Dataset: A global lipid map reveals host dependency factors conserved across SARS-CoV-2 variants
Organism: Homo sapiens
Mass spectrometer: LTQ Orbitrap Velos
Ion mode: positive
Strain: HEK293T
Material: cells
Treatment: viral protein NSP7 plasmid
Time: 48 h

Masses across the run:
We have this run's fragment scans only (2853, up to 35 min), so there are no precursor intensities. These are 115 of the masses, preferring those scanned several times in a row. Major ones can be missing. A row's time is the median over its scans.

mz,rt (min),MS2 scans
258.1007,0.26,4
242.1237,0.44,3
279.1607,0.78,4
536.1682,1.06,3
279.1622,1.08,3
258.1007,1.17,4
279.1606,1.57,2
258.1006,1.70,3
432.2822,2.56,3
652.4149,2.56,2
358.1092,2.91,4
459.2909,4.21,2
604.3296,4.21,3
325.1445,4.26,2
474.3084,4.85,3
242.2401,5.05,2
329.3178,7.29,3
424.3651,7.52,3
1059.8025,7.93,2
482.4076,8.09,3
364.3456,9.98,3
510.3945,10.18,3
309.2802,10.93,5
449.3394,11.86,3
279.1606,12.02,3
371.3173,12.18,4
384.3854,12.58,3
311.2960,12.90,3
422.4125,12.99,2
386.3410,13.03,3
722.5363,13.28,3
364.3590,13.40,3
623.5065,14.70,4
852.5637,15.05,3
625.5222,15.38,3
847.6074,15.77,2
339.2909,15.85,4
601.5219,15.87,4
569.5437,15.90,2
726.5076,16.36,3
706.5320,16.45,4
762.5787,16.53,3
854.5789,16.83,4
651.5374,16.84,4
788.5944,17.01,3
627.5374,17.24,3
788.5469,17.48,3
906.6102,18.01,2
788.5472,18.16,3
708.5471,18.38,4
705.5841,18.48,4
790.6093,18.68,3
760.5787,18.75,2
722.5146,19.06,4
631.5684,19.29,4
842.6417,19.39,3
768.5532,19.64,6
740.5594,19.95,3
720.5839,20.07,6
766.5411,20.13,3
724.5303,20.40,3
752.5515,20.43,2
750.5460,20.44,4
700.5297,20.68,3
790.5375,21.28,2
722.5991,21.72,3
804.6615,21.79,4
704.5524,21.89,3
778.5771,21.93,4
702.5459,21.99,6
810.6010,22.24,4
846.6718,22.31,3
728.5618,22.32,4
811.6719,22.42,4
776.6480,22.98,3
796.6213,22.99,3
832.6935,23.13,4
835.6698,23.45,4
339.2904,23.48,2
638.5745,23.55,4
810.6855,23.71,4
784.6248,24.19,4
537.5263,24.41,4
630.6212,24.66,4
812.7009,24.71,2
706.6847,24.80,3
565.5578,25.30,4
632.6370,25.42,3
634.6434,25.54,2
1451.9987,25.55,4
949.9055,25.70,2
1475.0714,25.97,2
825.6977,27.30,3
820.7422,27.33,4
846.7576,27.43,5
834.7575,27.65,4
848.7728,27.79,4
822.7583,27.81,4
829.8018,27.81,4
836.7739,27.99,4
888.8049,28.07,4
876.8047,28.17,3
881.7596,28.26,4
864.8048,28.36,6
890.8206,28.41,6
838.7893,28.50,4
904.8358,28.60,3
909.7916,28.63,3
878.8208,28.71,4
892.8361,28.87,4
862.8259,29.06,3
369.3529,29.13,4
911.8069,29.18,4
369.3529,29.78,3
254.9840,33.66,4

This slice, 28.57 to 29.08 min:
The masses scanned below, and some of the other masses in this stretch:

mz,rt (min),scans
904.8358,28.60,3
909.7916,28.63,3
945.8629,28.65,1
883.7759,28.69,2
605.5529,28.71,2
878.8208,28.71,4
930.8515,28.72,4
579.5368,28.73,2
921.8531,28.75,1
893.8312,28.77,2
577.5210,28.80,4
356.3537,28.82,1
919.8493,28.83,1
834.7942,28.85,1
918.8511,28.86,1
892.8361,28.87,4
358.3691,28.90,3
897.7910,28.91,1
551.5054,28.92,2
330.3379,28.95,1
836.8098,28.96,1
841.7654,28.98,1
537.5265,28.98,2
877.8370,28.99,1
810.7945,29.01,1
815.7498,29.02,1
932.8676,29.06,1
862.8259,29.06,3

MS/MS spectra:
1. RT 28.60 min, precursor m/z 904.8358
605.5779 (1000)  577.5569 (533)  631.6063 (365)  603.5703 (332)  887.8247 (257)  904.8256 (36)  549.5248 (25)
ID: The ion is C57H110NO6+. (p = 0.98). Likely class: Glycerolipids. This scan alone may not settle the call.
Peaks: 577.5569 = C38H73O3+; 631.6063 = C42H79O3+

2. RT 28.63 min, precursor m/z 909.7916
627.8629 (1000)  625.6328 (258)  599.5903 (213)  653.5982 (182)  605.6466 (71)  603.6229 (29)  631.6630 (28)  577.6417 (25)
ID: The ion is C57H106NaO6+. This scan alone may not settle the call.

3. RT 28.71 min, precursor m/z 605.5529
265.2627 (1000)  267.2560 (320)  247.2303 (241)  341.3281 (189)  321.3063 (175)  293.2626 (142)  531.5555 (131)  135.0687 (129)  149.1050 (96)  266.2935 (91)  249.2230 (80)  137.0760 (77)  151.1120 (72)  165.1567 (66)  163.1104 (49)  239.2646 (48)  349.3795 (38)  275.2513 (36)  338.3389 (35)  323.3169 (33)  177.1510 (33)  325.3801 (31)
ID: The ion is C39H73O4+. This scan alone may not settle the call. Some main peaks are unassigned, so the spectrum may be mixed.

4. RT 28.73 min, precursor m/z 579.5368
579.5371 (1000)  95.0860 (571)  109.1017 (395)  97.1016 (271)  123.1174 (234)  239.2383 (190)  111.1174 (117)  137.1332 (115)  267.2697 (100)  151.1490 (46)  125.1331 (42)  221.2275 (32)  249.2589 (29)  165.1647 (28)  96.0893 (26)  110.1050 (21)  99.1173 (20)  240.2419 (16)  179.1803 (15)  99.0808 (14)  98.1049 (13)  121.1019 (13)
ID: Best ion formula, uncertain: C37H71O4+.
Peaks: 95.0860 = C7H11+; 97.1016 = C7H13+; 109.1017 = C8H13+; 111.1174 = C8H15+; 123.1174 = C9H15+; 125.1331 = C9H17+; 137.1332 = C10H17+; 151.1490 = C11H19+; 165.1647 = C12H21+; 221.2275 = C16H29+; 239.2383 = C16H31O+; 249.2589 = C18H33+; 267.2697 = C18H35O+; 579.5371 = precursor

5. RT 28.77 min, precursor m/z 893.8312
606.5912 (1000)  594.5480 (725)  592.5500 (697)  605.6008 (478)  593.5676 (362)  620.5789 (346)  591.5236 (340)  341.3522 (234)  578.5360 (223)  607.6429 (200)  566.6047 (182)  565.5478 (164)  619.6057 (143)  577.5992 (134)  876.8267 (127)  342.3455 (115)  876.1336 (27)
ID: Best ion formula, uncertain: C55H109N2O6+. This ion alone may not settle the call.

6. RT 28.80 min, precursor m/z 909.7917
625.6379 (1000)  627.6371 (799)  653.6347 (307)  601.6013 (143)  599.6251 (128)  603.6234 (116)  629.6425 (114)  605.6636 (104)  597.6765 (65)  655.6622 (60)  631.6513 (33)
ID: The ion is C57H106NaO6+. This scan alone may not settle the call.

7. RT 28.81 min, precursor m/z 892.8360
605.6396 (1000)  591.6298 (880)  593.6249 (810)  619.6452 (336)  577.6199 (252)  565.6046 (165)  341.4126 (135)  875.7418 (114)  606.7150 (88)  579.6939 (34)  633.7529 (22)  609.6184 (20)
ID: Best ion formula, uncertain: C56H110NO6+.

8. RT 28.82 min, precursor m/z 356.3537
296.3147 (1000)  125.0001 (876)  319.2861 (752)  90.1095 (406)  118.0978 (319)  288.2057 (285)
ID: The ion is C22H46NO2+. Some main peaks are unassigned, so the spectrum may be mixed.

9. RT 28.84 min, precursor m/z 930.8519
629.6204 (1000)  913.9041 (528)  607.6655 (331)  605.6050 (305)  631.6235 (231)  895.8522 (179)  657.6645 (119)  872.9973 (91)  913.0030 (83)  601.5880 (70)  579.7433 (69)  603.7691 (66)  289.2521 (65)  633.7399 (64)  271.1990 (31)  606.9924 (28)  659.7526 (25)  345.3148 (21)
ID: Best ion formula, uncertain: C59H112NO6+.

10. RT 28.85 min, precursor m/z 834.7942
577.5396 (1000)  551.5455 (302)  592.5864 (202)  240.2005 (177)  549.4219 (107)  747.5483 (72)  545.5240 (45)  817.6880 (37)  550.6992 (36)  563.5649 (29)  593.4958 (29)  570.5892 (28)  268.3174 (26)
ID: Best ion formula, uncertain: C53H104NO5+. This scan alone may not settle the call.

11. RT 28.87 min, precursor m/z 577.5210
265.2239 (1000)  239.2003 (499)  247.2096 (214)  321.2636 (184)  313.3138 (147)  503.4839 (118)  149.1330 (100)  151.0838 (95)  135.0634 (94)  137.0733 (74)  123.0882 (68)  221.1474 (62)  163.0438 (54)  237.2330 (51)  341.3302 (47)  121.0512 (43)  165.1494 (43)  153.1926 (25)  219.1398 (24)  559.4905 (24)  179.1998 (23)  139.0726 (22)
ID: Best ion formula, uncertain: C37H69O4+. This scan alone may not settle the call. Some main peaks are unassigned, so the spectrum may be mixed.

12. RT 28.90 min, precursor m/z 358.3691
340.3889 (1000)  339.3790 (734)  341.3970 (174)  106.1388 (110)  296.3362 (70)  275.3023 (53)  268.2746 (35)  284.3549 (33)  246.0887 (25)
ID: Best ion formula, uncertain: C22H48NO2+. Some main peaks are unassigned, so the spectrum may be mixed.

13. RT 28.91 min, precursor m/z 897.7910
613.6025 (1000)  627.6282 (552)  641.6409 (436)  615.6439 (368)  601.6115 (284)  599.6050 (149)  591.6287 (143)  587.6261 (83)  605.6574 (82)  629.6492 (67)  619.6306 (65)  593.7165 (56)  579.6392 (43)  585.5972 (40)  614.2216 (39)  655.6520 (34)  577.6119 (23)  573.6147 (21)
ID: Best ion formula, uncertain: C56H106NaO6+. This ion alone may not settle the call.

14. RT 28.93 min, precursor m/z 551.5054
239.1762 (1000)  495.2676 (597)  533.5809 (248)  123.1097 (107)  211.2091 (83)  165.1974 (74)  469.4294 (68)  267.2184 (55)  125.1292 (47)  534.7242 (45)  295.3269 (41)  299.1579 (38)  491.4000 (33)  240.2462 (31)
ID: Best ion formula, uncertain: C35H67O4+. This scan alone may not settle the call.

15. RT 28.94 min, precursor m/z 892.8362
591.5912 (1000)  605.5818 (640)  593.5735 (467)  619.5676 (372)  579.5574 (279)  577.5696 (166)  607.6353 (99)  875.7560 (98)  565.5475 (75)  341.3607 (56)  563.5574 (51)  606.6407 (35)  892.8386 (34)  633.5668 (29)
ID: The ion is C56H110NO6+. This scan alone may not settle the call.

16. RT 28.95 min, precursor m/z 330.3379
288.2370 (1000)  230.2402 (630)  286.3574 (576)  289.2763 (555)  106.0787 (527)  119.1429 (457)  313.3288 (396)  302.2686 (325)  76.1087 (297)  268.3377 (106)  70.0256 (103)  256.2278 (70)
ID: Best ion formula, uncertain: C20H44NO2+. Some main peaks are unassigned, so the spectrum may be mixed.

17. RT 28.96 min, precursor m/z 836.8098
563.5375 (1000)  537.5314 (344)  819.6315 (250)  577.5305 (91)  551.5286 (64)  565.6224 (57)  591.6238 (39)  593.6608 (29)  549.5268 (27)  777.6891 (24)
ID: The ion is C53H106NO5+.

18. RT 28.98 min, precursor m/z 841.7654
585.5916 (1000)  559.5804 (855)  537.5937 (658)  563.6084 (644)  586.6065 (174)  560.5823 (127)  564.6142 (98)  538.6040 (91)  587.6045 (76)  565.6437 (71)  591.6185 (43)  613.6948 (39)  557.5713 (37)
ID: The ion is C53H102NaO5+. This ion alone may not settle the call.

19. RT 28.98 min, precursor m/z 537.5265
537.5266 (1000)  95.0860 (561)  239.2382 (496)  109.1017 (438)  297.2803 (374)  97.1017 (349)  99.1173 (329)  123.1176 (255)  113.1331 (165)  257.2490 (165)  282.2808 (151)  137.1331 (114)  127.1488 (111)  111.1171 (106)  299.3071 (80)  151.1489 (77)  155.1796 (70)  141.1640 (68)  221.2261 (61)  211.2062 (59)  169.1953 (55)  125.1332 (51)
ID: Tentative formulas, best first: C35H69O3+, score 0.83. Top candidate: [M+H]+ of C35H68O3. Assuming C35H69O3+: assigned product ions: 297.2803 C19H37O2+, 257.2490 C16H33O2+, 239.2382 C16H31O+, 211.2062 C14H27O+, 169.1953 C12H25+, 155.1796 C11H23+, 151.1489 C11H19+, 141.1640 C10H21+, 137.1331 C10H17+, 127.1488 C9H19+, 125.1332 C9H17+, 123.1176 C9H15+, 113.1331 C8H17+, 111.1171 C8H15+, 109.1017 C8H13+, 99.1173 C7H15+, 97.1017 C7H13+, 95.0860 C7H11+. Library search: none.

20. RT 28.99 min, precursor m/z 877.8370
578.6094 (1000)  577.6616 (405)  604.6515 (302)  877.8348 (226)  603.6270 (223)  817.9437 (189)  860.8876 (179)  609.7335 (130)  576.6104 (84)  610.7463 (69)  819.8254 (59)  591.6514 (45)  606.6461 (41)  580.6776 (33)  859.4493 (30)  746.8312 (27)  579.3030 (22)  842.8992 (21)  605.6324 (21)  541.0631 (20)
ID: Best ion formula, uncertain: C55H109N2O5+. This scan alone may not settle the call.

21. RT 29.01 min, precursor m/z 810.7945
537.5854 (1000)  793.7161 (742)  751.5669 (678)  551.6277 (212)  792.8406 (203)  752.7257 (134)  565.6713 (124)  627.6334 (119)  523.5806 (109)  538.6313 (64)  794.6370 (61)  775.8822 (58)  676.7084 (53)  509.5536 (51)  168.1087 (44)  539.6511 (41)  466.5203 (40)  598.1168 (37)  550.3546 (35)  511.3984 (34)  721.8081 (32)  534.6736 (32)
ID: Best ion formula, uncertain: C51H104NO5+.

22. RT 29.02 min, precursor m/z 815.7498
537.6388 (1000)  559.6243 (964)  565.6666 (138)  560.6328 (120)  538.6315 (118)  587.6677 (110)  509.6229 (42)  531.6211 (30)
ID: Best ion formula, uncertain: C51H100NaO5+. This ion alone may not settle the call.

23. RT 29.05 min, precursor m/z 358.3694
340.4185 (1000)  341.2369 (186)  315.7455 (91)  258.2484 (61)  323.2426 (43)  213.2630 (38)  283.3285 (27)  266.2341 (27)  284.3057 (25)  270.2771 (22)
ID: Best ion formula, uncertain: C22H48NO2+. Some main peaks are unassigned, so the spectrum may be mixed.

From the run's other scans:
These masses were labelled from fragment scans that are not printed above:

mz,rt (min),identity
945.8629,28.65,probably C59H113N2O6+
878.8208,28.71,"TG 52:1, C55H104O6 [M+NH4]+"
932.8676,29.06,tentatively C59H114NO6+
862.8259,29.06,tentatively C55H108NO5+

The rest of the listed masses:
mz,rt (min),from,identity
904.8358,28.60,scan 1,probably C57H110NO6+
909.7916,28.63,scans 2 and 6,probably C57H106NaO6+
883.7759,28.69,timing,probably [M+Na]+ of the molecule that gives 878.8208 (TG 52:1)
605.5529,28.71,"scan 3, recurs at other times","probably C39H73O4+ (the spectrum may be mixed) (perhaps background, or a peak's tail)"
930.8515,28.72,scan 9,tentatively C59H112NO6+
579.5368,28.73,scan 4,tentatively C37H71O4+
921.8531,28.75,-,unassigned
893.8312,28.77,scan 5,tentatively C55H109N2O6+
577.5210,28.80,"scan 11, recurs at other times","tentatively C37H69O4+ (the spectrum may be mixed) (perhaps background, or a peak's tail)"
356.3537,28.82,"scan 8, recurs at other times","probably C22H46NO2+ (the spectrum may be mixed) (perhaps background, or a peak's tail)"
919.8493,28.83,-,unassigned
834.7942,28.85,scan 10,tentatively C53H104NO5+
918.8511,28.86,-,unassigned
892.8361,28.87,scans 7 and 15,tentatively C56H110NO6+
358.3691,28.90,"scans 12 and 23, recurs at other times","tentatively C22H48NO2+ (the spectrum may be mixed) (perhaps background, or a peak's tail)"
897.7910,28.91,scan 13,tentatively C56H106NaO6+
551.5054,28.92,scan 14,tentatively C35H67O4+
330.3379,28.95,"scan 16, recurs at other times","tentatively C20H44NO2+ (the spectrum may be mixed) (perhaps background, or a peak's tail)"
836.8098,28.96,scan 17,probably C53H106NO5+
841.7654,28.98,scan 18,probably C53H102NaO5+
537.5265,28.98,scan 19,unassigned
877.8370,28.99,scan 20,tentatively C55H109N2O5+
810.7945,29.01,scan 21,tentatively C51H104NO5+
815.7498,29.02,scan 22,tentatively C51H100NaO5+

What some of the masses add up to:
- At 28.71 min, 2 masses probably come from one molecule, TG 52:1 (C55H104O6): 878.8208 [M+NH4]+ and 883.7759 [M+Na]+.